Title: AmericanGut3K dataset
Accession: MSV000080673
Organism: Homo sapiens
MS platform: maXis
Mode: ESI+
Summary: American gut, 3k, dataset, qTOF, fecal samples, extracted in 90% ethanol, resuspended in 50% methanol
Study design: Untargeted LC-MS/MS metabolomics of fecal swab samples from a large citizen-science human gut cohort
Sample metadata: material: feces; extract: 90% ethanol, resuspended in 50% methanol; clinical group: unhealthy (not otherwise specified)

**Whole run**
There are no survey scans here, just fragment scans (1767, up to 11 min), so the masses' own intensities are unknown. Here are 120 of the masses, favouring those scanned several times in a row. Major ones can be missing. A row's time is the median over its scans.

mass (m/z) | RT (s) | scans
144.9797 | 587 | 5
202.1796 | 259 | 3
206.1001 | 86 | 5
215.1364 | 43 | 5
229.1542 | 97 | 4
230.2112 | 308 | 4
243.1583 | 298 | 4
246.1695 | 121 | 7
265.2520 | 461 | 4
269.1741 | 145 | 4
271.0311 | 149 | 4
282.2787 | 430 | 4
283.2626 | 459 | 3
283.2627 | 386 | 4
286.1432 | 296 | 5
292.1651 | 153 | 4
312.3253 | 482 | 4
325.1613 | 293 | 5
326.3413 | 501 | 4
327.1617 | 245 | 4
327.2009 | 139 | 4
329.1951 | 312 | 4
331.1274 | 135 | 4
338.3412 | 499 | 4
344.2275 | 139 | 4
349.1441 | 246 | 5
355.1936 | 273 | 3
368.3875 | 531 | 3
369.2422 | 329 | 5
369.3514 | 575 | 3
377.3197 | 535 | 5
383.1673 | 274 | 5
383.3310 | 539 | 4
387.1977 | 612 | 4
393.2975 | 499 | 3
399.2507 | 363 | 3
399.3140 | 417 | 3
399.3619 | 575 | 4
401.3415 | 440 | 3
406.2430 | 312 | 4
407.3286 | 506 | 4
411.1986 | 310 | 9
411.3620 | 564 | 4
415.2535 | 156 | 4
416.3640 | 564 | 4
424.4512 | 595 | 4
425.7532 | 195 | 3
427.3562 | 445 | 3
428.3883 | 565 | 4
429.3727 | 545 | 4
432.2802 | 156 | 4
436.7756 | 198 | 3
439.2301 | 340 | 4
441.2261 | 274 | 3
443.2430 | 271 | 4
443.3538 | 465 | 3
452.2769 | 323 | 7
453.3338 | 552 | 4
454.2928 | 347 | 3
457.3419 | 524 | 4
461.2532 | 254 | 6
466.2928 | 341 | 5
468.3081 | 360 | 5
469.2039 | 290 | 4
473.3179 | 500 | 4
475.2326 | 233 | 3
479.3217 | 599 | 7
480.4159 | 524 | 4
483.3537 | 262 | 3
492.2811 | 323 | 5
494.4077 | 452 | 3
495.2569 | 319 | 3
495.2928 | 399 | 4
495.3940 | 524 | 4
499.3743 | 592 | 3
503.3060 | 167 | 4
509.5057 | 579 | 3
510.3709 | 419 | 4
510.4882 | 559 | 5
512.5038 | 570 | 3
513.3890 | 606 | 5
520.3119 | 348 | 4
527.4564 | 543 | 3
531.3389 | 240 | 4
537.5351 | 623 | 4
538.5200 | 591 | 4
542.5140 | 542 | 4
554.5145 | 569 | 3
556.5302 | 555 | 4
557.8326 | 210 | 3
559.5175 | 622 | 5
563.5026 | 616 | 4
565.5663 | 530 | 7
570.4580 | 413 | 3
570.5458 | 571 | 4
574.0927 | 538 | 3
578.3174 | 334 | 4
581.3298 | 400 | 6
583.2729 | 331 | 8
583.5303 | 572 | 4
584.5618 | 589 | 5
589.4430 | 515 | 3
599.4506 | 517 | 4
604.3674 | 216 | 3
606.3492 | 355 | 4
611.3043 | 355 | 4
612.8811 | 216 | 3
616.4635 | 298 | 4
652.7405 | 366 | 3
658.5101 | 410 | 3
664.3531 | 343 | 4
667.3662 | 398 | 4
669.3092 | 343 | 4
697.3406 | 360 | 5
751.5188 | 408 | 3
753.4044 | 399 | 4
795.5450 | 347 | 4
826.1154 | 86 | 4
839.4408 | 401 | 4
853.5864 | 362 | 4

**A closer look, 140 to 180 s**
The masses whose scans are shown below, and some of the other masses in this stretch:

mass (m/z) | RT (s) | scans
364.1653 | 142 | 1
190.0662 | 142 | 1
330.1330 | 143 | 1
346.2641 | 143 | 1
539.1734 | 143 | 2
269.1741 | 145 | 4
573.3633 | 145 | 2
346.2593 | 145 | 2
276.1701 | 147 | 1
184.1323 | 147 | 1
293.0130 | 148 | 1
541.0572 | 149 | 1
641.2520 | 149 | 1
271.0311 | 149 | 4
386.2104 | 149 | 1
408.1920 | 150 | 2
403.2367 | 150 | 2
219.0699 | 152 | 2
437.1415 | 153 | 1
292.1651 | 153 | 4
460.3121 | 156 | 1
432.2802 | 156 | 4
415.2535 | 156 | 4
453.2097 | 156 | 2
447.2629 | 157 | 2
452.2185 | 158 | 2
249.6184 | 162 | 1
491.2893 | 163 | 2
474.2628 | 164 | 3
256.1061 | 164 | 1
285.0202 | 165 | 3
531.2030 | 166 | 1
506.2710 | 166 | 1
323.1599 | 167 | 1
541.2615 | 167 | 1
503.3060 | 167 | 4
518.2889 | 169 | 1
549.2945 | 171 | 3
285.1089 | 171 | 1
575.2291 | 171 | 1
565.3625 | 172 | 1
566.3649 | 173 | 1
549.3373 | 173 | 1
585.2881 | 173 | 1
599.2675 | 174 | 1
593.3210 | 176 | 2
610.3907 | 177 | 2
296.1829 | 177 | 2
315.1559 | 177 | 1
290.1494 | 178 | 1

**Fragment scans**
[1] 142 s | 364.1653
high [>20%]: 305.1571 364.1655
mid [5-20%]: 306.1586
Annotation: The ion is C21H22N3O3+. A better scan would help confirm this.

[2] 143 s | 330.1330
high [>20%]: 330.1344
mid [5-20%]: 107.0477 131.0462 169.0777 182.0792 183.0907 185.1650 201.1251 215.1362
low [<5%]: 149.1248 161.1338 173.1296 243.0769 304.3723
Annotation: The ion is C18H20NO5+. A better scan would help confirm this.

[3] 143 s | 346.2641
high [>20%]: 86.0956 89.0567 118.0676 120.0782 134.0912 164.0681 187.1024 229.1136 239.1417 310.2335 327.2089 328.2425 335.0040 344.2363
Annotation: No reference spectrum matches. No confident formula. Low-mass fragments fit 86.0956 C5H12N+. Possible markers: 86.0956 (leucine or isoleucine immonium).

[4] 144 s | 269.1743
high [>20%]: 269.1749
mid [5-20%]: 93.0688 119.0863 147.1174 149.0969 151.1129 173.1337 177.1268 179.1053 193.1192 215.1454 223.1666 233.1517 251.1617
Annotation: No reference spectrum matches. No confident formula. Mass differences fit H2O to 251.1617, 2 H2O to 233.1517. Low-mass fragments fit 93.0688 C7H9+.

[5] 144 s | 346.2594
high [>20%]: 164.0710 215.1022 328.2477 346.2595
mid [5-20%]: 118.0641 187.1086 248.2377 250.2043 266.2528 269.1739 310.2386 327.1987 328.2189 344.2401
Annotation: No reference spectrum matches. No confident formula. Mass differences fit H2O to 328.2477, 2 H2O to 310.2386. Low-mass fragments fit 118.0641 C8H8N+.

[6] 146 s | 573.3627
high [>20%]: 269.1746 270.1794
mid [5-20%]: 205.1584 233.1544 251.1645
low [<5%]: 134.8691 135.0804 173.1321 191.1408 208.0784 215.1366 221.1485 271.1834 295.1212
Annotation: The ion is C30H53O10+. Estimated probability 0.95.
Peaks: 269.1746 C15H25O4+; 251.1645 C15H23O3+; 205.1584 C14H21O+

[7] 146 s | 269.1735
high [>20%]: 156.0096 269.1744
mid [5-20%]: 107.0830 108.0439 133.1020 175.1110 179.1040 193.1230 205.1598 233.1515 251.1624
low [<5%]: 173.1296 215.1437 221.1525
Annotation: The ion is C15H25O4+. A better scan would help confirm this.

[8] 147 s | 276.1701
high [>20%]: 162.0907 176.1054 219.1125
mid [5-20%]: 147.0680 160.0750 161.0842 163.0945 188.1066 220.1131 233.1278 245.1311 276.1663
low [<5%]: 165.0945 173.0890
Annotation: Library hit: Physostigmine; C15H21N3O2; [M+H]+; N1(C)CCC2(C)c3cc(OC(=O)NC)ccc3N(C)C12. No standard was run, so an isomer is possible. Belongs to Organoheterocyclic compounds / Indoles and derivatives.
Peaks: 276.1663 C15H22N3O2+ precursor; 233.1278 C13H17N2O2+; 219.1125 C12H15N2O2+; 188.1066 C12H14NO+; 176.1054 C11H14NO+; 162.0907 C10H12NO+; 160.0750 C10H10NO+; 147.0680 C9H9NO+•

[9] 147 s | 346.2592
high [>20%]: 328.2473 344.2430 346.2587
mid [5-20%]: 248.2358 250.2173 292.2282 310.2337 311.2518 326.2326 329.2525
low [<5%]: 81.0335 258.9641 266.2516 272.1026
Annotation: Best ion formula, uncertain: C18H36NO5+.

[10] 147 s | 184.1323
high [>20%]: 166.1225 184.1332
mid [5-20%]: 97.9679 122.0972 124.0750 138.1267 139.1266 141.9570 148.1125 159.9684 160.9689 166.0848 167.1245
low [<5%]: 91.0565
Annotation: Ion C10H18NO2+, likely [M+H]+ of C10H17NO2; structure open. Estimated probability 0.84.
Peaks: 184.1332 C10H18NO2+ precursor; 166.1225 C10H16NO+; 148.1125 C10H14N+; 138.1267 C9H16N+; 124.0750 C7H10NO+

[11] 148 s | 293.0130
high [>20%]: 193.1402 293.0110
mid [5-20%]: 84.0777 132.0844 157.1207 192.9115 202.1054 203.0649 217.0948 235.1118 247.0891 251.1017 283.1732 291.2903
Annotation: The ion is C9H10N4NaO2S2+. Another ion of the same compound would help confirm this.

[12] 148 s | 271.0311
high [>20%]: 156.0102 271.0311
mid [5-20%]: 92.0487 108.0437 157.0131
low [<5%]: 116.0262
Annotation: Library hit: sulfamethizole; C9H10N4O2S2; [M+H]+; Cc1nnc(NS(=O)(=O)c2ccc(N)cc2)s1. Stereochemistry is not determined. Belongs to Benzenoids > Benzene and substituted derivatives.
Peaks: 271.0311 C9H11N4O2S2+ precursor; 156.0102 C6H6NO2S+; 116.0262 C3H6N3S+; 108.0437 C6H6NO+; 92.0487 C6H6N+

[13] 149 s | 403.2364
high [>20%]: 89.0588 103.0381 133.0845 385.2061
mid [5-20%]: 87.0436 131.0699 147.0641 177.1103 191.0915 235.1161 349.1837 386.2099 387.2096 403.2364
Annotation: Reads as magnesium adduct ion (MgC14H36N4O6Na+). Estimated probability 0.73.

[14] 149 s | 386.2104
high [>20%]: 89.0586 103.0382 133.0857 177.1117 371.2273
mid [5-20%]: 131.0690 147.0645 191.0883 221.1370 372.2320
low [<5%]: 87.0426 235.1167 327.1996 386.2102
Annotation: Reads as magnesium adduct ion (MgC13H34N2O9+). Estimated probability 0.74.

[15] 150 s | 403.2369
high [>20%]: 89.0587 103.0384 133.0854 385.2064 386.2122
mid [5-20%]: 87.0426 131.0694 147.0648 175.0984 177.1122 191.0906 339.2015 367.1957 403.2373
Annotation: Reads as magnesium adduct ion (MgC14H36N4O6Na+). Estimated probability 0.73.

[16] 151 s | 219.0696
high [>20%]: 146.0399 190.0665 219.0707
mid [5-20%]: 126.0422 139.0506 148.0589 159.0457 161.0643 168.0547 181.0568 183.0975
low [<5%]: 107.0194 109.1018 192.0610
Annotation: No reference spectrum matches. No confident formula. Low-mass fragments fit 109.1018 C8H13+.

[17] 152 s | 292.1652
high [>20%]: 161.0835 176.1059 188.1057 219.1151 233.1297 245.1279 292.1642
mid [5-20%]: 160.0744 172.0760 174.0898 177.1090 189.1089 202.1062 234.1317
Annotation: Tentatively Eseridine, CNC(=O)Oc1ccc2c(c1)C1(C)CCN(C)OC1N2C (C15H21N3O3, [M+H]+). Estimated probability 0.56. Likely class: Indoles and derivatives.
Peaks: 292.1642 C15H22N3O3+ precursor; 245.1279 C14H17N2O2+; 188.1057 C12H14NO+; 176.1059 C11H14NO+; 174.0898 C11H12NO+; 172.0760 C11H10NO+; 161.0835 C10H11NO+•; 160.0744 C10H10NO+
Candidates, with the chance of each: 56% Eseridine, CNC(=O)Oc1ccc2c(c1)C1(C)CCN(C)OC1N2C as [M+H]+; 14% CNC(=O)Oc1ccc2c(c1)C1(C)CC[N+](C)(O)C1N2C as [M]+; 9% CNC(=O)Oc1ccc2c(c1)N(C)C1(C)ON(C)CCC21 as [M+H]+; 21% something else

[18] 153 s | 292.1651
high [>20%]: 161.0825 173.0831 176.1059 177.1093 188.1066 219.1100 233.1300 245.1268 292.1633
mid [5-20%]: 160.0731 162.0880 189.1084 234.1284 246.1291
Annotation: Tentatively Eseridine, CNC(=O)Oc1ccc2c(c1)C1(C)CCN(C)OC1N2C (C15H21N3O3, [M+H]+). Estimated probability 0.58. Likely class: Indoles and derivatives.
Peaks: 292.1633 C15H22N3O3+ precursor; 245.1268 C14H17N2O2+; 188.1066 C12H14NO+; 176.1059 C11H14NO+; 173.0831 C11H11NO+•; 161.0825 C10H11NO+•
Candidates, with the chance of each: 58% Eseridine, CNC(=O)Oc1ccc2c(c1)C1(C)CCN(C)OC1N2C as [M+H]+; 14% CNC(=O)Oc1ccc2c(c1)C1(C)CC[N+](C)(O)C1N2C as [M]+; 9% CNC(=O)Oc1ccc2c(c1)N(C)C1(C)ON(C)CCC21 as [M+H]+; 19% something else

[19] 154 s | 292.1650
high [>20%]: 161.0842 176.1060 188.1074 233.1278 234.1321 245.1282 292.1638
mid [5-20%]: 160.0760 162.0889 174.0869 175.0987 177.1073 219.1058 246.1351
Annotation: Tentatively Eseridine, CNC(=O)Oc1ccc2c(c1)C1(C)CCN(C)OC1N2C (C15H21N3O3, [M+H]+). Estimated probability 0.58. Likely class: Indoles and derivatives.
Peaks: 292.1638 C15H22N3O3+ precursor; 245.1282 C14H17N2O2+; 233.1278 C13H17N2O2+; 188.1074 C12H14NO+; 176.1060 C11H14NO+; 174.0869 C6H12N3O3+; 160.0760 C10H10NO+
Candidates, with the chance of each: 58% Eseridine, CNC(=O)Oc1ccc2c(c1)C1(C)CCN(C)OC1N2C as [M+H]+; 14% CNC(=O)Oc1ccc2c(c1)C1(C)CC[N+](C)(O)C1N2C as [M]+; 9% CNC(=O)Oc1ccc2c(c1)N(C)C1(C)ON(C)CCC21 as [M+H]+; 19% something else

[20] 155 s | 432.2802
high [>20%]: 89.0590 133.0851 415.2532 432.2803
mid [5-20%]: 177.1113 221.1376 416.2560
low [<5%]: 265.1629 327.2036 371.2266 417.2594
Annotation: [M+NH4]+ of C18H38O10, probably Nonaethylene glycol, OCCOCCOCCOCCOCCOCCOCCOCCOCCO. Estimated probability 0.87. Likely class: Organooxygen compounds.
Peaks: 432.2803 C18H42NO10+ precursor; 415.2532 C18H39O10+; 221.1376 C10H21O5+; 177.1113 C8H17O4+; 133.0851 C6H13O3+; 89.0590 C4H9O2+
Candidates for C18H38O10 [M+NH4]+, with the chance of each: 87% Nonaethylene glycol, OCCOCCOCCOCCOCCOCCOCCOCCOCCO; 13% something else

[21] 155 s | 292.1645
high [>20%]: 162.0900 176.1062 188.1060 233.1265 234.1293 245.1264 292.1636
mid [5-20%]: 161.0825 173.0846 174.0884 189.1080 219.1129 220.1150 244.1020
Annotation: Tentatively Eseridine, CNC(=O)Oc1ccc2c(c1)C1(C)CCN(C)OC1N2C (C15H21N3O3, [M+H]+). Estimated probability 0.58. Likely class: Indoles and derivatives.
Peaks: 292.1636 C15H22N3O3+ precursor; 245.1264 C14H17N2O2+; 233.1265 C13H17N2O2+; 219.1129 C12H15N2O2+; 188.1060 C12H14NO+; 176.1062 C11H14NO+; 162.0900 C10H12NO+; 161.0825 C10H11NO+•
Candidates, with the chance of each: 58% Eseridine, CNC(=O)Oc1ccc2c(c1)C1(C)CCN(C)OC1N2C as [M+H]+; 14% CNC(=O)Oc1ccc2c(c1)C1(C)CC[N+](C)(O)C1N2C as [M]+; 9% CNC(=O)Oc1ccc2c(c1)N(C)C1(C)ON(C)CCC21 as [M+H]+; 19% something else

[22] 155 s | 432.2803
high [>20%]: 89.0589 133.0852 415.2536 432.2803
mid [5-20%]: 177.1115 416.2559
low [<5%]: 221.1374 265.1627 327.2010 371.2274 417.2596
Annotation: [M+NH4]+ of C18H38O10, probably Nonaethylene glycol, OCCOCCOCCOCCOCCOCCOCCOCCOCCO. Estimated probability 0.87. Likely class: Organooxygen compounds.
Peaks: 432.2803 C18H42NO10+ precursor; 415.2536 C18H39O10+; 221.1374 C10H21O5+; 177.1115 C8H17O4+; 133.0852 C6H13O3+; 89.0589 C4H9O2+
Candidates for C18H38O10 [M+NH4]+, with the chance of each: 87% Nonaethylene glycol, OCCOCCOCCOCCOCCOCCOCCOCCOCCO; 13% something else

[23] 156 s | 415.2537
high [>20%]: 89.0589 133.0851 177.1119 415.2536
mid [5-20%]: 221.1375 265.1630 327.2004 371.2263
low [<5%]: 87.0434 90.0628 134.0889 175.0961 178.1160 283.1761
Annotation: Appears at about the same time as scan 20, and the two masses fit one molecule, C18H38O10, as [M+NH4]+ there and [M+H]+ here. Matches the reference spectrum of Nonaethylene glycol. Formula C18H38O10, ion [M+H]+, structure OCCOCCOCCOCCOCCOCCOCCOCCOCCO. Regioisomers cannot be ruled out by MS2. Belongs to Organooxygen compounds.
Peaks: 415.2536 C18H39O10+ precursor; 371.2263 C16H35O9+; 327.2004 C14H31O8+; 265.1630 C12H25O6+; 221.1375 C10H21O5+; 177.1119 C8H17O4+; 175.0961 C8H15O4+; 133.0851 C6H13O3+; 89.0589 C4H9O2+; 87.0434 C4H7O2+

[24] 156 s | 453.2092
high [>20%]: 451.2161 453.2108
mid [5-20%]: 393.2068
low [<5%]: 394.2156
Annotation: Appears at about the same time as scan 20, and together they fit one molecule, C18H38O10, as [M+NH4]+ there and [M+K]+ here. The ion is then C18H38KO10+.

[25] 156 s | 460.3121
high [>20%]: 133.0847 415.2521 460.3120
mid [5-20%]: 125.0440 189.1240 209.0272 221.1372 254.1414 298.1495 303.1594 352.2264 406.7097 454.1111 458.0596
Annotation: Ion C20H46NO10+, likely [M+NH4]+ of C20H42O10; structure open. Estimated probability 0.82. Likely class: Organooxygen compounds. A better scan would help confirm this.
Peaks: 460.3120 C20H46NO10+ precursor; 415.2521 C18H39O10+; 221.1372 C10H21O5+; 209.0272 C6H9O8+; 133.0847 C6H13O3+; 125.0440 C3H9O5+
Candidates for C20H42O10 [M+NH4]+, with the chance of each: 44% PEG-10EO, CCOCCOCCOCCOCCOCCOCCOCCOCCOCCO; 56% something else

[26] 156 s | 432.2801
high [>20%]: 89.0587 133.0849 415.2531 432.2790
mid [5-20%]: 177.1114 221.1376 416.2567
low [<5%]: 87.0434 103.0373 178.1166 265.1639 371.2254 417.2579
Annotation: [M+NH4]+ of C18H38O10, probably Nonaethylene glycol, OCCOCCOCCOCCOCCOCCOCCOCCOCCO. Estimated probability 0.87. Likely class: Organooxygen compounds.
Peaks: 432.2790 C18H42NO10+ precursor; 415.2531 C18H39O10+; 221.1376 C10H21O5+; 177.1114 C8H17O4+; 133.0849 C6H13O3+; 89.0587 C4H9O2+
Candidates for C18H38O10 [M+NH4]+, with the chance of each: 87% Nonaethylene glycol, OCCOCCOCCOCCOCCOCCOCCOCCOCCO; 13% something else

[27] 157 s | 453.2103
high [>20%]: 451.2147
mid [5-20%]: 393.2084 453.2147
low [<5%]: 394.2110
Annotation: Elutes with scan 20, and the two masses fit one molecule, C18H38O10, as [M+NH4]+ there and [M+K]+ here. The ion is then C18H38KO10+.

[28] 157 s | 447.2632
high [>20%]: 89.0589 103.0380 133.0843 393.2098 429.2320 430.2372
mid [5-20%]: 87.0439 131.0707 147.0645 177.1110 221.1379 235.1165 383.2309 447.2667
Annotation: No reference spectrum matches. No confident formula. Low-mass fragments fit 103.0380 C4H7O3+, 89.0589 C4H9O2+, 87.0439 C4H7O2+. Possible markers: 89.0589 (polyethylene glycol unit).

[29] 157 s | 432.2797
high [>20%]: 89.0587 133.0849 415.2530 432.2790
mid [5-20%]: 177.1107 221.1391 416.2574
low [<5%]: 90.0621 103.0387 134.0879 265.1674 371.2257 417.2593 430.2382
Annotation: [M+NH4]+ of C18H38O10, probably Nonaethylene glycol, OCCOCCOCCOCCOCCOCCOCCOCCOCCO. Estimated probability 0.87. Likely class: Organooxygen compounds.
Peaks: 432.2790 C18H42NO10+ precursor; 415.2530 C18H39O10+; 177.1107 C8H17O4+; 133.0849 C6H13O3+; 103.0387 C4H7O3+; 89.0587 C4H9O2+
Candidates for C18H38O10 [M+NH4]+, with the chance of each: 87% Nonaethylene glycol, OCCOCCOCCOCCOCCOCCOCCOCCOCCO; 13% something else

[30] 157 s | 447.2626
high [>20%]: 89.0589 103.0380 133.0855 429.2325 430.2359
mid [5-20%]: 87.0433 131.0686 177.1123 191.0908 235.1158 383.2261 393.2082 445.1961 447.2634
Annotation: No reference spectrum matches. No confident formula. Low-mass fragments fit 103.0380 C4H7O3+, 89.0589 C4H9O2+, 87.0433 C4H7O2+. Possible markers: 89.0589 (polyethylene glycol unit).

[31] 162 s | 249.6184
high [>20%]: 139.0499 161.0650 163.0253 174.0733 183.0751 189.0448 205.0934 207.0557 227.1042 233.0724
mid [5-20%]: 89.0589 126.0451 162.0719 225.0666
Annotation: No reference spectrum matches. No confident formula.

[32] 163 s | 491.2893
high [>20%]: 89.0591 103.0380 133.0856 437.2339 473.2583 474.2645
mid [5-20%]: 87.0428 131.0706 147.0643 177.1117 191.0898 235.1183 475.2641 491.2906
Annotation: Best ion formula, uncertain: C28H44O5P+. This spectrum alone may not be enough to confirm it.

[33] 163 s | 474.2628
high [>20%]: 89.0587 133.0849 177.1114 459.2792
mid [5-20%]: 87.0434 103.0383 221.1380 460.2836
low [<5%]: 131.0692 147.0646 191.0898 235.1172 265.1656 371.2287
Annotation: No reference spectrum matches. No confident formula. Low-mass fragments fit 103.0383 C4H7O3+, 89.0587 C4H9O2+, 87.0434 C4H7O2+. Possible markers: 89.0587 (polyethylene glycol unit).

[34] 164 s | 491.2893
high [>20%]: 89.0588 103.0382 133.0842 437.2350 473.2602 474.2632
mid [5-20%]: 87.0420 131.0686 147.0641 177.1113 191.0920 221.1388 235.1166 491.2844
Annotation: Best ion formula, uncertain: C28H44O5P+. This spectrum alone may not be enough to confirm it.

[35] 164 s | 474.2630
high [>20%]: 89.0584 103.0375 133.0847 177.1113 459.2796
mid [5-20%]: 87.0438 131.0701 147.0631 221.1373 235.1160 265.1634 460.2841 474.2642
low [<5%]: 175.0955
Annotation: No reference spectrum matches. No confident formula. Low-mass fragments fit 131.0701 C6H11O3+, 103.0375 C4H7O3+, 89.0584 C4H9O2+, 87.0438 C4H7O2+. Possible markers: 89.0584 (polyethylene glycol unit).

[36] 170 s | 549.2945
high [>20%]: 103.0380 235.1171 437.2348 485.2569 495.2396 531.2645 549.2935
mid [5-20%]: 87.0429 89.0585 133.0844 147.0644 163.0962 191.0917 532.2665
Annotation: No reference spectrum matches. Formula candidates: C29H45N2O6S+ 0.09. Low-mass fragments fit 103.0380 C4H7O3+, 89.0585 C4H9O2+, 87.0429 C4H7O2+.

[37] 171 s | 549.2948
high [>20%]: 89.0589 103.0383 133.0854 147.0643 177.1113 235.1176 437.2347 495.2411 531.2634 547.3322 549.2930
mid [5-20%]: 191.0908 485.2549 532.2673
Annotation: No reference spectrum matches. No confident formula. Low-mass fragments fit 103.0383 C4H7O3+, 89.0589 C4H9O2+. Possible markers: 89.0589 (polyethylene glycol unit).

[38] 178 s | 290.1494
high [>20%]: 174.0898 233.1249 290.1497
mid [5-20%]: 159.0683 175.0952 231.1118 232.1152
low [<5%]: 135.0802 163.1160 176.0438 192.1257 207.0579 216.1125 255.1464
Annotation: Best ion formula, uncertain: C15H20N3O3+. Estimated probability 0.63.
Peaks: 290.1497 C15H20N3O3+ precursor; 231.1118 C13H15N2O2+; 174.0898 C11H12NO+
Candidates for C15H19N3O3 [M+H]+, with the chance of each: 12% Antibiotic TAN 1169B, CNC(=O)Oc1ccc2c(c1)C1(C)CCN(C(C)=O)C1N2; 88% something else

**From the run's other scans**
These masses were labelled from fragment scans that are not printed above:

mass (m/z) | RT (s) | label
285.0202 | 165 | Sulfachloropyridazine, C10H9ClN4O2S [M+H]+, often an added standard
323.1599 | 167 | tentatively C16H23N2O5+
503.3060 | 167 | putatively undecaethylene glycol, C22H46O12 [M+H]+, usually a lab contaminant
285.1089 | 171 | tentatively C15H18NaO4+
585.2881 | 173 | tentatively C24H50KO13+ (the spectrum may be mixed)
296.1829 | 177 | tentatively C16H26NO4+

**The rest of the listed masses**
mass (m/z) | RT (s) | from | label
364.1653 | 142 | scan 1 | probably C21H22N3O3+
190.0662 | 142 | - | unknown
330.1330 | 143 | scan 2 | probably C18H20NO5+
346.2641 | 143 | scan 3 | unknown
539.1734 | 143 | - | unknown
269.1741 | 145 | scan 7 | probably C15H25O4+
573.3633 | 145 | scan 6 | C30H53O10+
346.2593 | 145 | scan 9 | tentatively C18H36NO5+
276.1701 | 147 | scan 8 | putatively Physostigmine, C15H21N3O2 [M+H]+
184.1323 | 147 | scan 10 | probably C10H17NO2 [M+H]+
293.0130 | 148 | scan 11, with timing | probably [M+Na]+ of the molecule that gives 271.0311 (putatively sulfamethizole), often an added standard
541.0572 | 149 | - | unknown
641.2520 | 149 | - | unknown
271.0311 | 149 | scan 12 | putatively sulfamethizole, C9H10N4O2S2 [M+H]+, often an added standard
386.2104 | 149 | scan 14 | probably a magnesium adduct ion
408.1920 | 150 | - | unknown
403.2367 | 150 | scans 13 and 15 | probably a magnesium adduct ion
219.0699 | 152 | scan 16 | unknown
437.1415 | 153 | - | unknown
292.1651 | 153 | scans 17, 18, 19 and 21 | tentatively Eseridine, C15H21N3O3 [M+H]+
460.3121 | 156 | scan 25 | probably C20H42O10 [M+NH4]+
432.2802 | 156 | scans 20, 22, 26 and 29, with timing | probably [M+NH4]+ of the molecule that gives 415.2535 (putatively Nonaethylene glycol), usually a lab contaminant
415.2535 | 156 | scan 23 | putatively Nonaethylene glycol, C18H38O10 [M+H]+, usually a lab contaminant
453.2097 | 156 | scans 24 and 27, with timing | probably [M+K]+ of the molecule that gives 415.2535 (putatively Nonaethylene glycol), usually a lab contaminant
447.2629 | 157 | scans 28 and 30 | unknown
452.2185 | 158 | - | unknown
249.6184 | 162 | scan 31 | unknown
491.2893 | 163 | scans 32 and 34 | tentatively C28H44O5P+
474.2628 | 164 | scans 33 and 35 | unknown
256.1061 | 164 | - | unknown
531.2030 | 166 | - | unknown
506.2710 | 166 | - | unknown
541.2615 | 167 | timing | probably [M+K]+ of the molecule that gives 503.3060 (putatively undecaethylene glycol), usually a lab contaminant
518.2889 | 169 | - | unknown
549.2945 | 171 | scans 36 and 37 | unknown
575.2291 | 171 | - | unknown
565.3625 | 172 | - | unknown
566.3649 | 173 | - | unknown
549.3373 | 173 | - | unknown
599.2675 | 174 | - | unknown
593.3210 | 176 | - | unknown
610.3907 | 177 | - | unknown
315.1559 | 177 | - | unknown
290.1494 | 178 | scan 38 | tentatively C15H20N3O3+

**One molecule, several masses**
- At 149 s, 2 masses probably come from one molecule, putatively sulfamethizole (C9H10N4O2S2), often an added standard: 271.0311 [M+H]+ and 293.0130 [M+Na]+.
- At 156 s, 3 masses probably come from one molecule, putatively Nonaethylene glycol (C18H38O10), usually a lab contaminant: 415.2535 [M+H]+, 432.2802 [M+NH4]+ and 453.2097 [M+K]+.
- At 167 s, 2 masses probably come from one molecule, putatively undecaethylene glycol (C22H46O12), usually a lab contaminant: 503.3060 [M+H]+ and 541.2615 [M+K]+.